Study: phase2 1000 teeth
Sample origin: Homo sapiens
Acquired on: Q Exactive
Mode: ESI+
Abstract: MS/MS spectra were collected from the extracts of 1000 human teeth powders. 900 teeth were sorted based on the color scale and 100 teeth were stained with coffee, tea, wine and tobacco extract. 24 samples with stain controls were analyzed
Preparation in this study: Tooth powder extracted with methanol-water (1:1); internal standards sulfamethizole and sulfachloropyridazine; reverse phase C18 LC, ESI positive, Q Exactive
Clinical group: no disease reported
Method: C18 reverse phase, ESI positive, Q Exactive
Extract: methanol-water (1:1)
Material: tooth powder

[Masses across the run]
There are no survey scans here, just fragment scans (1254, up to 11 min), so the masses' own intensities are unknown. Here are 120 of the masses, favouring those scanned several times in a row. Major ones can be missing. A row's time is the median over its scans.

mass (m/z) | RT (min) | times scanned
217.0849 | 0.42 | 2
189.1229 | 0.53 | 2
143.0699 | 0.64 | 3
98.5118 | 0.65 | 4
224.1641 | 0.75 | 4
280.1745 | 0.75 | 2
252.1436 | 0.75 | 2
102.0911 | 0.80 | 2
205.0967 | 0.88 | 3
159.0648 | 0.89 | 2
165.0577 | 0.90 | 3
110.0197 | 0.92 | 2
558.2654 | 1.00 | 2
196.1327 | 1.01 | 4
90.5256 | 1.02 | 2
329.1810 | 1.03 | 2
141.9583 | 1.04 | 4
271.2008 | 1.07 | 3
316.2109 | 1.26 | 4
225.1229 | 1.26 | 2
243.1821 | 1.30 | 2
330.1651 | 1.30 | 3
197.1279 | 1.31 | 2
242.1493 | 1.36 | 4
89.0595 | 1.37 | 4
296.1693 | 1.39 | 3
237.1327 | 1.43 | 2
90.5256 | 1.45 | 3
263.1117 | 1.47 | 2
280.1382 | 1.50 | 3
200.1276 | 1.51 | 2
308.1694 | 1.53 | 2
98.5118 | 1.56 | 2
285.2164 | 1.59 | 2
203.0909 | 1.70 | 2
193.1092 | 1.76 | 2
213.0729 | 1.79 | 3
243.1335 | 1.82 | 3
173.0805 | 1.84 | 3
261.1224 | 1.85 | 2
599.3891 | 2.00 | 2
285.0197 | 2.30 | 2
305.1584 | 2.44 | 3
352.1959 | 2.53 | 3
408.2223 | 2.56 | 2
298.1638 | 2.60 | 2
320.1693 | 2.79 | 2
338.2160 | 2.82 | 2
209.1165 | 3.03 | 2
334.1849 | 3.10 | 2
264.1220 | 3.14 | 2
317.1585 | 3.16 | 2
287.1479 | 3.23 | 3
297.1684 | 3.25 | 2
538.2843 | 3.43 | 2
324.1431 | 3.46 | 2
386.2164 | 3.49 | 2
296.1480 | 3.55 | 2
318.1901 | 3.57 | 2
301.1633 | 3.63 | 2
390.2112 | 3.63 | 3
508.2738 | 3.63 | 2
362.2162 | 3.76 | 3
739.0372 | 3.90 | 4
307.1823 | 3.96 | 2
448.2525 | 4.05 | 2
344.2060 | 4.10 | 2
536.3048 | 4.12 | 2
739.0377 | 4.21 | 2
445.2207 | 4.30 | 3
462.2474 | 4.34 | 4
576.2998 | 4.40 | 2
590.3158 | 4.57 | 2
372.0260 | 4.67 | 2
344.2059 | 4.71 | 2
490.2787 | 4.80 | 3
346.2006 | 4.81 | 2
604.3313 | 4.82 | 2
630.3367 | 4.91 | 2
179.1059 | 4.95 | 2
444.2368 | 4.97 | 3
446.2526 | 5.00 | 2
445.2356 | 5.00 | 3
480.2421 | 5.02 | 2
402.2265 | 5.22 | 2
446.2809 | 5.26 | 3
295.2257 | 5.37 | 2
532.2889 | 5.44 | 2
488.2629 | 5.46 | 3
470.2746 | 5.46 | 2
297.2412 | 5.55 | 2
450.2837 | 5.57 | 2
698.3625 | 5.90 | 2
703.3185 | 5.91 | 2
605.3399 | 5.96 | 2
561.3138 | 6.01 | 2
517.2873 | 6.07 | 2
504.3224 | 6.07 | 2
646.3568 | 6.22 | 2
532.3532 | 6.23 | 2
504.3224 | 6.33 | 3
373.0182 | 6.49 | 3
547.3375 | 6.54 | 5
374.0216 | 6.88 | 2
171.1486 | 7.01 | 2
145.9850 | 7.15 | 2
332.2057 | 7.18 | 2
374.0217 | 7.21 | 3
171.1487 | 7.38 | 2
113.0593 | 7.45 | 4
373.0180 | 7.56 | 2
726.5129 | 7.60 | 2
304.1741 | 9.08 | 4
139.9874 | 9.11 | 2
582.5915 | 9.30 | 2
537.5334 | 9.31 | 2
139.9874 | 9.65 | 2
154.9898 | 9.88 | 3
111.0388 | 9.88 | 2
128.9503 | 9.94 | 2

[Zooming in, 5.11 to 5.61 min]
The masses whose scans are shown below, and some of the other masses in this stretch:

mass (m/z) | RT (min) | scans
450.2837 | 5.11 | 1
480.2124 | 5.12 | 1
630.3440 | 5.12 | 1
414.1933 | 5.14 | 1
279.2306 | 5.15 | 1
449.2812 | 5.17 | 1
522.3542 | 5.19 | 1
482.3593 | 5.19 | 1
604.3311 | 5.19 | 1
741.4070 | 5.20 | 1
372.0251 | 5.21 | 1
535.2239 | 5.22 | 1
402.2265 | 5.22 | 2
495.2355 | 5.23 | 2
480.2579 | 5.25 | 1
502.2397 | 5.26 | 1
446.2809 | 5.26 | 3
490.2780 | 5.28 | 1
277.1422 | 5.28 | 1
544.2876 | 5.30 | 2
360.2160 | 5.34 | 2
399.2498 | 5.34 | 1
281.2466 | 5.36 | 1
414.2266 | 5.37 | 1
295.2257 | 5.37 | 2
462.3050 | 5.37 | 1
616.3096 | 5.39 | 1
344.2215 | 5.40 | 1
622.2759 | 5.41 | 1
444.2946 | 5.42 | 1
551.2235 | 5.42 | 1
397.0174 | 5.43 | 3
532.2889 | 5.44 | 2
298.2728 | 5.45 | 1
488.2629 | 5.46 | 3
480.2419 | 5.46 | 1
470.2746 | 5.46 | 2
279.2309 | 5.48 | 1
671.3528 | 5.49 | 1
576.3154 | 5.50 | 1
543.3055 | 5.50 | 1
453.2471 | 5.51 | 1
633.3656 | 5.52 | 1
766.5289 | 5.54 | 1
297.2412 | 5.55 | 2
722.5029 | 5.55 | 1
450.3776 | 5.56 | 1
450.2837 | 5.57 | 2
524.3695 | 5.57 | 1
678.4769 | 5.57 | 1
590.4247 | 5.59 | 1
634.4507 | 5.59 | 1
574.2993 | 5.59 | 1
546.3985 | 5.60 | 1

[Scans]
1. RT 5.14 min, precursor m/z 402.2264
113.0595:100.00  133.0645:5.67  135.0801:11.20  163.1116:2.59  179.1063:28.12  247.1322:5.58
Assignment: Ion C23H32NO5+, likely [M+NH4]+ of C23H28O5; structure open. (p = 0.99). Class: Benzene and substituted derivatives.
Annotated peaks:
- 113.0595 C6H9O2+
- 133.0645 C9H9O+
- 135.0801 C9H11O+
- 179.1063 C11H15O2+
- 247.1322 C15H19O3+ (loss of C8H13NO2)
Chance of each structure for C23H28O5 [M+NH4]+:
- C=C(C)C(=O)OCCOc1ccc(C(C)(C)c2ccc(OCCO)cc2)cc1 (in silico), p=20%
- none of these, p=80%

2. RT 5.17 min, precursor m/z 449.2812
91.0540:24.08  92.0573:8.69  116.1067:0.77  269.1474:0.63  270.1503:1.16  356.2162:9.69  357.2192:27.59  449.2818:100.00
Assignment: Small ions: 91.0540 C7H7+. Ranked ion formulas (unconfirmed): C25H41N2O3S+ 0.13. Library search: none.

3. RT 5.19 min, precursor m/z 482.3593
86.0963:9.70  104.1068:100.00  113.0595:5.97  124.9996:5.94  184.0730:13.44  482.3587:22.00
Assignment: Likely the lipid LPC O-16:0 (C24H52NO6P, [M+H]+). (p = 0.84).
Annotated peaks:
- 86.0963 C5H12N+
- 104.1068 C5H14NO+
- 113.0595 C6H9O2+
- 124.9996 C2H6O4P+
- 184.0730 C5H15NO4P+
- 482.3587 C24H53NO6P+ precursor

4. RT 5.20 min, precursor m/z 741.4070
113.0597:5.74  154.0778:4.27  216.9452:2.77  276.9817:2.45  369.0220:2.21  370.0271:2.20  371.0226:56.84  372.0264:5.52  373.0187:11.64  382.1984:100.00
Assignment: Tentative composition C42H58N2NaO8+. (p = 0.53).
Annotated peaks:
- 113.0597 C6H9O2+
- 382.1984 C21H29NNaO4+

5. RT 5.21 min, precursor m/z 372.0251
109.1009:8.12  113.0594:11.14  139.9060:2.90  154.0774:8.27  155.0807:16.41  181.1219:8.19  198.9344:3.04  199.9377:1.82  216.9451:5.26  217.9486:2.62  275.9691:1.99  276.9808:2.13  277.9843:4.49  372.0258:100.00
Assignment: Reads as inorganic or metal-containing ion. (p = 0.80)

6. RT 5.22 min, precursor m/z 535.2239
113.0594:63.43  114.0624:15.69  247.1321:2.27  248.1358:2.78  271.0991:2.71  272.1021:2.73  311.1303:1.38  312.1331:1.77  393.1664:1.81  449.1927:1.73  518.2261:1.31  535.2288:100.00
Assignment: Small ions: 113.0594 C6H9O2+. Ranked ion formulas (unconfirmed): C24H36N2NaO10+ 0.13. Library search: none.

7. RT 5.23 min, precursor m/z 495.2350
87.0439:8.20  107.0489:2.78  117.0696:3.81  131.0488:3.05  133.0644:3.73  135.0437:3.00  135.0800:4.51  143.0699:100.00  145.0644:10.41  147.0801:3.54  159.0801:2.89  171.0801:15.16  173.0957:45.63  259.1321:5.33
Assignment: Tentatively C=C(C)C(=O)OCC(O)COc1ccc(C(C)(C)c2ccc(OCC(O)COC(=O)C(=C)C)cc2)cc1 (C29H36O8, [M+H-H2O]+). (p = 0.64). Class: Benzene and substituted derivatives.
Annotated peaks:
- 87.0439 C4H7O2+
- 135.0800 C9H11O+
- 143.0699 C7H11O3+
- 145.0644 C10H9O+
- 171.0801 C12H11O+
- 173.0957 C12H13O+
- 259.1321 C16H19O3+
Chance of each structure:
- C=C(C)C(=O)OCC(O)COc1ccc(C(C)(C)c2ccc(OCC(O)COC(=O)C(=C)C)cc2)cc1 as [M+H-H2O]+, p=64%
- C=C(C)C(=O)OCC(O)COc1ccccc1C(CC)c1ccccc1OCC(O)COC(=O)C(=C)C as [M+H-H2O]+, p=5%
- C=C(C)C(=O)OCC(O)COc1ccc(C(C)(C)c2ccccc2OCC(O)COC(=O)C(=C)C)cc1 as [M+H-H2O]+, p=4%
- C=C(C)C(=O)OCC=COc1ccc(C(C)(C)c2ccc(OCC(O)COC(=O)C(=C)C)cc2)cc1 as [M+H]+ (in silico), p=3%
- C=C(C)C(=O)OCC(O)COc1ccc(C(CC)c2ccc(OCC(O)COC(=O)C(=C)C)cc2)cc1 as [M+H-H2O]+, p=3%
- none of these, p=21%

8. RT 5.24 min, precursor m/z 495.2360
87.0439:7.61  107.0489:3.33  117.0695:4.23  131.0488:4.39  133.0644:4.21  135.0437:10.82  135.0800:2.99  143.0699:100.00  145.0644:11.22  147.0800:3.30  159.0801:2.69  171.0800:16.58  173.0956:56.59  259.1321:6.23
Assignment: Ion formula C29H35O7+; adduct and structure open. (p = 1.00). Class: Benzene and substituted derivatives.
Annotated peaks:
- 87.0439 C4H7O2+
- 117.0695 C9H9+
- 131.0488 C9H7O+
- 133.0644 C9H9O+
- 135.0437 C8H7O2+
- 143.0699 C7H11O3+
- 145.0644 C10H9O+
- 171.0800 C12H11O+
- 173.0956 C12H13O+
- 259.1321 C16H19O3+

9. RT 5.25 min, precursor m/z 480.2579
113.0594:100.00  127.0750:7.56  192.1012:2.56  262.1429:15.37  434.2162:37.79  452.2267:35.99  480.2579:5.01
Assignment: Tentative composition C25H38NO8+. (p = 0.86).
Annotated peaks:
- 113.0594 C6H9O2+
- 127.0750 C7H11O2+
- 262.1429 C15H20NO3+
- 434.2162 C23H32NO7+ (loss of C2H6O)
- 452.2267 C23H34NO8+ (loss of C2H4)
- 480.2579 C25H38NO8+ precursor

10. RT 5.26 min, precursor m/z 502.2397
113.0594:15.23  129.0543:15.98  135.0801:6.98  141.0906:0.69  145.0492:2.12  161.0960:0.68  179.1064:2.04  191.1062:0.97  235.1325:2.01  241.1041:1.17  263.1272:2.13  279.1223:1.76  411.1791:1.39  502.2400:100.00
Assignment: Tentative composition C25H37NNaO8+. This ion alone may not settle the call. (p = 0.84).
Annotated peaks:
- 113.0594 C6H9O2+
- 129.0543 C6H9O3+
- 135.0801 C9H11O+
- 141.0906 C8H13O2+
- 145.0492 C6H9O4+
- 161.0960 C11H13O+
- 179.1064 C11H15O2+
- 191.1062 C12H15O2+
- 235.1325 C14H19O3+
- 241.1041 C10H18NaO5+
- 263.1272 C15H19O4+
- 279.1223 C15H19O5+
- 411.1791 C24H27O6+
- 502.2400 C25H37NNaO8+ precursor

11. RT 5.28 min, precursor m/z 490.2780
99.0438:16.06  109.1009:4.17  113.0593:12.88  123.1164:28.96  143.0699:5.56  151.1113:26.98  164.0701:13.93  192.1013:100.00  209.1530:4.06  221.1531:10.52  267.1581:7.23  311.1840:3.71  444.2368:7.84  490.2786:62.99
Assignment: Tentative composition C27H40NO7+. (p = 0.79).
Annotated peaks:
- 99.0438 C5H7O2+
- 109.1009 C8H13+
- 113.0593 C6H9O2+
- 123.1164 C9H15+
- 143.0699 C7H11O3+
- 151.1113 C10H15O+
- 164.0701 C9H10NO2+
- 192.1013 C11H14NO2+
- 209.1530 C13H21O2+
- 221.1531 C14H21O2+
- 267.1581 C15H23O4+
- 444.2368 C25H34NO6+ (loss of C2H6O)
- 490.2786 C27H40NO7+ precursor

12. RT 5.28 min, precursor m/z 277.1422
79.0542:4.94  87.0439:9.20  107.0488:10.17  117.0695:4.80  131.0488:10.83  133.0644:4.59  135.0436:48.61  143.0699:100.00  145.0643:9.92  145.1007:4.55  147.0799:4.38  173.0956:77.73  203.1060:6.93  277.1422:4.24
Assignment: Tentative composition C16H21O4+. (p = 0.53).
Annotated peaks:
- 79.0542 C6H7+ (loss of C10H14O4)
- 87.0439 C4H7O2+ (loss of C12H14O2)
- 107.0488 C7H7O+ (loss of C9H14O3)
- 117.0695 C9H9+ (loss of C7H12O4)
- 131.0488 C9H7O+ (loss of C7H14O3)
- 133.0644 C9H9O+ (loss of C7H12O3)
- 135.0436 C8H7O2+ (loss of C8H14O2)
- 143.0699 C7H11O3+ (loss of C9H10O)
- 145.0643 C10H9O+ (loss of C6H12O3)
- 145.1007 C11H13+ (loss of C5H8O4)
- 147.0799 C10H11O+ (loss of C6H10O3)
- 173.0956 C12H13O+ (loss of C4H8O3)
- 203.1060 C13H15O2+ (loss of C3H6O2)
- 277.1422 C16H21O4+ precursor

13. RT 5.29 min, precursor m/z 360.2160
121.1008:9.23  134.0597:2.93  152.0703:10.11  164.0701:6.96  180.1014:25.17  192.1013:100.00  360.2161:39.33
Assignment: Ion formula C21H30NO4+; adduct and structure open. (p = 1.00).
Annotated peaks:
- 121.1008 C9H13+
- 152.0703 C8H10NO2+
- 164.0701 C9H10NO2+ (loss of C12H20O2)
- 180.1014 C10H14NO2+ (loss of C11H16O2)
- 192.1013 C11H14NO2+ (loss of C10H16O2)
- 360.2161 C21H30NO4+ precursor

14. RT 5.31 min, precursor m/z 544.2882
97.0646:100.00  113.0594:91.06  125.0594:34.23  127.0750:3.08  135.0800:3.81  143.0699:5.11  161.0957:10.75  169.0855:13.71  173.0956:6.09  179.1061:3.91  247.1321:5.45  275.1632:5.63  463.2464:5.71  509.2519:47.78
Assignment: Ion C30H42NO8+, likely [M+NH4]+ of C30H38O8; structure open. (p = 0.88). Class: Benzene and substituted derivatives. A better scan would help confirm this.
Annotated peaks:
- 97.0646 C6H9O+
- 113.0594 C6H9O2+
- 125.0594 C7H9O2+
- 143.0699 C7H11O3+
- 161.0957 C11H13O+
- 169.0855 C9H13O3+
- 173.0956 C12H13O+
- 247.1321 C15H19O3+
- 275.1632 C17H23O3+
- 463.2464 C29H35O5+
- 509.2519 C30H37O7+ (loss of H2O + NH3)
Chance of each structure for C30H38O8 [M+NH4]+:
- C=C(C)C(=O)OCC(O)COc1ccc(C(C)(C)c2ccc(OCC(COC(=O)C(=C)C)OC)cc2)cc1 (in silico), p=7%
- C=C(C)C(=O)OCC(O)COc1ccc(C(C)(C)c2ccc(OCC(COC)OC(=O)C(=C)C)cc2)cc1 (in silico), p=4%
- C=C(C)C(=O)OCC(O)COc1ccc(C(C)(C)c2ccc(OCC(O)COC(=O)C(=C)C)cc2C)cc1, p=4%
- none of these, p=85%

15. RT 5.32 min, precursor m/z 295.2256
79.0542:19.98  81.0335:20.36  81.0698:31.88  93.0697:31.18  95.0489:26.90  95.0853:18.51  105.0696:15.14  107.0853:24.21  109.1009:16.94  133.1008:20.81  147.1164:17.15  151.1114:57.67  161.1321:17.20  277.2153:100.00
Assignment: Tentatively the lipid FA 18:3;O (C18H30O3, [M+H]+). (p = 0.55).
Annotated peaks:
- 79.0542 C6H7+
- 81.0335 C5H5O+
- 81.0698 C6H9+
- 93.0697 C7H9+
- 95.0489 C6H7O+
- 95.0853 C7H11+
- 105.0696 C8H9+ (loss of C10H22O3)
- 107.0853 C8H11+ (loss of C10H20O3)
- 109.1009 C8H13+ (loss of C10H18O3)
- 133.1008 C10H13+ (loss of C8H18O3)
- 147.1164 C11H15+ (loss of C7H16O3)
- 151.1114 C10H15O+ (loss of C8H16O2)
- 161.1321 C12H17+ (loss of C6H14O3)
- 277.2153 C18H29O2+ (loss of H2O)

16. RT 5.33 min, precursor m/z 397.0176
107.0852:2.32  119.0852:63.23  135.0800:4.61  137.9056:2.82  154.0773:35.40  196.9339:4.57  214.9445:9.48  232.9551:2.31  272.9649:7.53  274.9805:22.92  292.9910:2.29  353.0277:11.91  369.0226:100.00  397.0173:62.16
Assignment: Precursor loses CO to 369.0226, CO2 to 353.0277. Small ions: 119.0852 C9H11+. Ranked ion formulas (unconfirmed): C19H14BrN2O3+ 0.09. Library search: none.

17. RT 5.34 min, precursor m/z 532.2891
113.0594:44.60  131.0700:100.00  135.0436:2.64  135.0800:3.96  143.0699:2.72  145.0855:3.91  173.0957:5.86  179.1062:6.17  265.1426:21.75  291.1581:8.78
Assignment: Ion C29H42NO8+, likely [M+NH4]+ of C29H38O8; structure open. (p = 0.94). Class: Benzene and substituted derivatives.
Annotated peaks:
- 113.0594 C6H9O2+
- 131.0700 C6H11O3+
- 173.0957 C12H13O+
- 179.1062 C11H15O2+
- 265.1426 C15H21O4+
- 291.1581 C17H23O4+

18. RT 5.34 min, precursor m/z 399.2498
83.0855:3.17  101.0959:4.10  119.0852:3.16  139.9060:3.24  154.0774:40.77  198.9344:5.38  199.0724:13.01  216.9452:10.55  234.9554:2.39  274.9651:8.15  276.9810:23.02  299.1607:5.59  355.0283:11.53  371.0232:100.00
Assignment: Tentative composition C18H40O7P+. Much of the strong signal is not assigned to this ion.

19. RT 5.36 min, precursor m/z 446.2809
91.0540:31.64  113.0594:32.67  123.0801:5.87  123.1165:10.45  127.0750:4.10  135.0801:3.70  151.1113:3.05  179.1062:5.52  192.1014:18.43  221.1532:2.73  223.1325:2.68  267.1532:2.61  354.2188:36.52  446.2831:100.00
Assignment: Tentative composition C27H41ClNO2+. (p = 0.70). Class: Benzene and substituted derivatives.
Annotated peaks:
- 91.0540 C7H7+
- 113.0594 C6H9O2+
- 123.0801 C8H11O+
- 123.1165 C9H15+
- 127.0750 C7H11O2+
- 135.0801 C9H11O+
- 151.1113 C10H15O+
- 179.1062 C11H15O2+
- 192.1014 C11H14NO2+
- 221.1532 C14H21O2+
- 354.2188 C20H33ClNO2+ (loss of C7H8)
- 446.2831 C27H41ClNO2+ precursor
Chance of each structure for C27H41ClNO2 [M]+:
- Strepthonium A, CC(C)(C)CC(C)(C)c1ccc(OCCOCC[N+](C)(C)Cc2ccccc2)c(Cl)c1, p=47%
- none of these, p=53%

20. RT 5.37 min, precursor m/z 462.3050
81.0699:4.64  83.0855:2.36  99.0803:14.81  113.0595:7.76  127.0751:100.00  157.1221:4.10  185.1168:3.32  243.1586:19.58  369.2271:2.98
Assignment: Tentative composition C23H44NO8+. (p = 0.64).
Annotated peaks:
- 81.0699 C6H9+
- 99.0803 C6H11O+
- 113.0595 C6H9O2+
- 127.0751 C7H11O2+
- 157.1221 C9H17O2+
- 243.1586 C13H23O4+

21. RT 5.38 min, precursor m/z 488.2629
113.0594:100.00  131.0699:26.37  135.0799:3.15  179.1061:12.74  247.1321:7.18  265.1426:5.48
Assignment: Ion C27H38NO7+, likely [M+NH4]+ of C27H34O7; structure open. (p = 0.98). Class: Benzene and substituted derivatives.
Annotated peaks:
- 113.0594 C6H9O2+
- 131.0699 C6H11O3+
- 179.1061 C11H15O2+
- 247.1321 C15H19O3+
- 265.1426 C15H21O4+

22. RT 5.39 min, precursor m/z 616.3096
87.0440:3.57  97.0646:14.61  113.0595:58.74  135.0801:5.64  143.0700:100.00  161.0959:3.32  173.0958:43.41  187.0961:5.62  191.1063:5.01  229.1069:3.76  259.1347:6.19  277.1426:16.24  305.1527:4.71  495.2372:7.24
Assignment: Ion C33H46NO10+, likely [M+NH4]+ of C33H42O10; structure open. (p = 0.94). Class: Benzene and substituted derivatives.
Annotated peaks:
- 97.0646 C6H9O+
- 113.0595 C6H9O2+
- 135.0801 C9H11O+
- 143.0700 C7H11O3+
- 173.0958 C12H13O+
- 187.0961 C9H15O4+
- 191.1063 C12H15O2+
- 277.1426 C16H21O4+
- 305.1527 C21H21O2+
- 495.2372 C29H35O7+ (loss of C4H11NO3)

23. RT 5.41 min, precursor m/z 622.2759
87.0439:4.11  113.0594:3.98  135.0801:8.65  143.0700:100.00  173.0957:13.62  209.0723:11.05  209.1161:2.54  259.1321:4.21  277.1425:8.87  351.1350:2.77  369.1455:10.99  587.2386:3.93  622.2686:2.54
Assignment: Ion C32H45ClNO9+, likely [M+NH4]+ of C32H41ClO9; structure open. (p = 0.89). Class: Benzene and substituted derivatives.
Annotated peaks:
- 87.0439 C4H7O2+
- 135.0801 C9H11O+
- 143.0700 C7H11O3+
- 173.0957 C12H13O+
- 209.0723 C12H14ClO+
- 259.1321 C16H19O3+
- 277.1425 C16H21O4+
- 369.1455 C19H26ClO5+
Chance of each structure for C32H41ClO9 [M+NH4]+:
- C=C(C)C(=O)OCC(O)COc1ccc(C(C)(C)c2ccc(OCC(CCl)OCC(O)COC(=O)C(=C)C)cc2)cc1 (in silico), p=12%
- none of these, p=88%

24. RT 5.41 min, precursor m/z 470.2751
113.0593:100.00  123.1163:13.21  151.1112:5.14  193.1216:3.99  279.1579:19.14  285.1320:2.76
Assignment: Ion C24H40NO8+, likely [M+NH4]+ of C24H36O8; structure open. (p = 0.92).
Annotated peaks:
- 113.0593 C6H9O2+
- 123.1163 C9H15+
- 151.1112 C10H15O+
- 279.1579 C16H23O4+ (loss of C8H17NO4)

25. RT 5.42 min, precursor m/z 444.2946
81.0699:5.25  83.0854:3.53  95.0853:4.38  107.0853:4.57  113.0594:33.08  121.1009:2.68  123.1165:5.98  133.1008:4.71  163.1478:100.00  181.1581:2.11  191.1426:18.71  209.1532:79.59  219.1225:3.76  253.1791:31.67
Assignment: Tentative composition C23H42NO7+. (p = 0.64).
Annotated peaks:
- 81.0699 C6H9+
- 95.0853 C7H11+
- 107.0853 C8H11+
- 113.0594 C6H9O2+
- 123.1165 C9H15+
- 133.1008 C10H13+
- 163.1478 C12H19+
- 191.1426 C13H19O+
- 209.1532 C13H21O2+
- 253.1791 C15H25O3+ (loss of C8H17NO4)

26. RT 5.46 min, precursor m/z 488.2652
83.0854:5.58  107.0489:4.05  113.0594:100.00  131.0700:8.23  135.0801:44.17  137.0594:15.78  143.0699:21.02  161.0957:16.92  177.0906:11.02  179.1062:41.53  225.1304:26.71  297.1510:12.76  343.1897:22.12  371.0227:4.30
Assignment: Tentative composition C27H38NO7+. A better scan would help confirm this. (p = 0.65).
Annotated peaks:
- 83.0854 C6H11+
- 107.0489 C7H7O+
- 113.0594 C6H9O2+
- 131.0700 C6H11O3+
- 135.0801 C9H11O+
- 137.0594 C8H9O2+
- 143.0699 C7H11O3+
- 161.0957 C11H13O+
- 177.0906 C11H13O2+
- 179.1062 C11H15O2+
- 343.1897 C21H27O4+ (loss of C6H11NO3)

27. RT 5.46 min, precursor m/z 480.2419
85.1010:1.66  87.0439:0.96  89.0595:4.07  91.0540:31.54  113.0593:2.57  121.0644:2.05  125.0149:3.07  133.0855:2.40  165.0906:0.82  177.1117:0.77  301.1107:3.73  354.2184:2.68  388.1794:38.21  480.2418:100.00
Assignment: Small ions: 133.0855 C6H13O3+, 121.0644 C8H9O+, 113.0593 C6H9O2+, 91.0540 C7H7+, 89.0595 C4H9O2+. Formula: undetermined. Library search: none.

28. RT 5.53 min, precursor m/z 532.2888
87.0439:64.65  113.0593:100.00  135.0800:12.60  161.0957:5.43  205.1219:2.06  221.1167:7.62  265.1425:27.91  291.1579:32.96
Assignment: Ion C29H42NO8+, likely [M+NH4]+ of C29H38O8; structure open. (p = 0.99). Class: Benzene and substituted derivatives.
Annotated peaks:
- 87.0439 C4H7O2+
- 113.0593 C6H9O2+
- 135.0800 C9H11O+
- 161.0957 C11H13O+
- 221.1167 C13H17O3+
- 265.1425 C15H21O4+
- 291.1579 C17H23O4+
Chance of each structure for C29H38O8 [M+NH4]+:
- C=C(C)C(=O)OCCOCCOc1ccc(C(C)(C)c2ccc(OCCOCCOC(C)=O)cc2)cc1 (in silico), p=22%
- none of these, p=78%

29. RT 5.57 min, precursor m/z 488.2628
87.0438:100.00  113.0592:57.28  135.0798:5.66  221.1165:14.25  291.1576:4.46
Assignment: Ion C27H38NO7+, likely [M+NH4]+ of C27H34O7; structure open. (p = 0.99). Class: Benzene and substituted derivatives.
Annotated peaks:
- 87.0438 C4H7O2+
- 113.0592 C6H9O2+
- 135.0798 C9H11O+
- 221.1165 C13H17O3+
- 291.1576 C17H23O4+ (loss of C10H15NO3)
Chance of each structure for C27H34O7 [M+NH4]+:
- C=C(C)C(=O)OCCOCCOc1ccc(C(C)(C)c2ccc(OCCOC(C)=O)cc2)cc1 (in silico), p=23%
- none of these, p=77%

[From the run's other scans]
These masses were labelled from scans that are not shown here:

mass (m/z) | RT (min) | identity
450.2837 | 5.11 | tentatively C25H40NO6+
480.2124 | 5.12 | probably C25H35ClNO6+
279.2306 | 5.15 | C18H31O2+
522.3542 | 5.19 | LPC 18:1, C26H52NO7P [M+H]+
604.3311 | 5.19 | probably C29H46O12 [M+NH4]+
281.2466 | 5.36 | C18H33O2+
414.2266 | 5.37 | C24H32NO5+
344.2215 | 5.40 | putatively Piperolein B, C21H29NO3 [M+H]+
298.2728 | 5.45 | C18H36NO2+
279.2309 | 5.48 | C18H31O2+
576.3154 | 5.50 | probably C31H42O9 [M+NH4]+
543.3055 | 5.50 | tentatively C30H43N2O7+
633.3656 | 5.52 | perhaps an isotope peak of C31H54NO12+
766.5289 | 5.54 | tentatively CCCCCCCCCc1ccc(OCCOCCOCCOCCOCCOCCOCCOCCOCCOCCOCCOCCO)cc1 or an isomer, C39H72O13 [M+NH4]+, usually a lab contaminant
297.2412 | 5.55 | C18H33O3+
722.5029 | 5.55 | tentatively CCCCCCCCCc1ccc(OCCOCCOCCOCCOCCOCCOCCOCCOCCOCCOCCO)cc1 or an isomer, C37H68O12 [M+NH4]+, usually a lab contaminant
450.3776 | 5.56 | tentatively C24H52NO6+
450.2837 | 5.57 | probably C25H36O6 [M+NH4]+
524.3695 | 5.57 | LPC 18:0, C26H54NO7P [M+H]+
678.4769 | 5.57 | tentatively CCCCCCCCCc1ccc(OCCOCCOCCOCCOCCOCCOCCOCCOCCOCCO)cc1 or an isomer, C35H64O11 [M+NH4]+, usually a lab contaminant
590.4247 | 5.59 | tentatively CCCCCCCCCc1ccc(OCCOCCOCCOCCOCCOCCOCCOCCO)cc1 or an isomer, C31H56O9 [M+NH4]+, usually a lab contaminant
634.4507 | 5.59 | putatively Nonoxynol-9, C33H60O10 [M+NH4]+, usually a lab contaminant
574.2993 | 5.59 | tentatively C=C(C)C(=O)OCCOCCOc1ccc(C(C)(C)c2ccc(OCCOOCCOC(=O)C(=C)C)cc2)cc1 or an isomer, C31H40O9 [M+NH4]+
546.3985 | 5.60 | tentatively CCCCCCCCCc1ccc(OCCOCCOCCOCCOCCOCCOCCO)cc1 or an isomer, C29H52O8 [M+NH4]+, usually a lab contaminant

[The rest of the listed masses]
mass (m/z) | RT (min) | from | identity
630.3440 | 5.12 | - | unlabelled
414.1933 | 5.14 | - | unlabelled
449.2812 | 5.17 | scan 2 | unlabelled
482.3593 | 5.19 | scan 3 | likely LPC O-16:0, C24H52NO6P [M+H]+
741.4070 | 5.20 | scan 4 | tentatively C42H58N2NaO8+
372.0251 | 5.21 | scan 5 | probably an inorganic or metal-containing ion
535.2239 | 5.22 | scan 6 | unlabelled
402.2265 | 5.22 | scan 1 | probably C23H28O5 [M+NH4]+, in a PEG-type series, so probably a contaminant
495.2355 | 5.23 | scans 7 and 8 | tentatively C=C(C)C(=O)OCC(O)COc1ccc(C(C)(C)c2ccc(OCC(O)COC(=O)C(=C)C)cc2)cc1, C29H36O8 [M+H-H2O]+, usually a lab contaminant
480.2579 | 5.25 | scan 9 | tentatively C25H38NO8+
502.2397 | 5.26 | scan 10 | tentatively C25H37NNaO8+
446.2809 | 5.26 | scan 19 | tentatively C27H41ClNO2+
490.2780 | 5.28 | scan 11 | tentatively C27H40NO7+, in a PEG-type series, so probably a contaminant
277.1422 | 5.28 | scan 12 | tentatively C16H21O4+
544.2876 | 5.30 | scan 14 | probably C30H38O8 [M+NH4]+
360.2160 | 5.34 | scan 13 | C21H30NO4+
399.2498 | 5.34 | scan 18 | tentatively C18H40O7P+ (the spectrum may be mixed)
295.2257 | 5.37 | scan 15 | tentatively FA 18:3;O, C18H30O3 [M+H]+
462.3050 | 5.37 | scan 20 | tentatively C23H44NO8+
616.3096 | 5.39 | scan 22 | probably C33H42O10 [M+NH4]+
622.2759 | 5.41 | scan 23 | probably C32H41ClO9 [M+NH4]+
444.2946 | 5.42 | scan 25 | tentatively C23H42NO7+
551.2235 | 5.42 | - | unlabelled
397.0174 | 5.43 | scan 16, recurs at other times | unlabelled (perhaps background, or a peak's tail)
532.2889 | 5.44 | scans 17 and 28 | probably C29H38O8 [M+NH4]+
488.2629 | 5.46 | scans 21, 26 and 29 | probably C27H34O7 [M+NH4]+
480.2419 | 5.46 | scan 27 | unlabelled
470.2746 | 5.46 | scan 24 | probably C24H36O8 [M+NH4]+
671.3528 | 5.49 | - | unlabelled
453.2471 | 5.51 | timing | probably [M+H]+ of the molecule that gives 470.2746 (C24H36O8)

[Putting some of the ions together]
- At 5.46 min, 2 masses probably come from one molecule, C24H36O8: 470.2746 [M+NH4]+ and 453.2471 [M+H]+.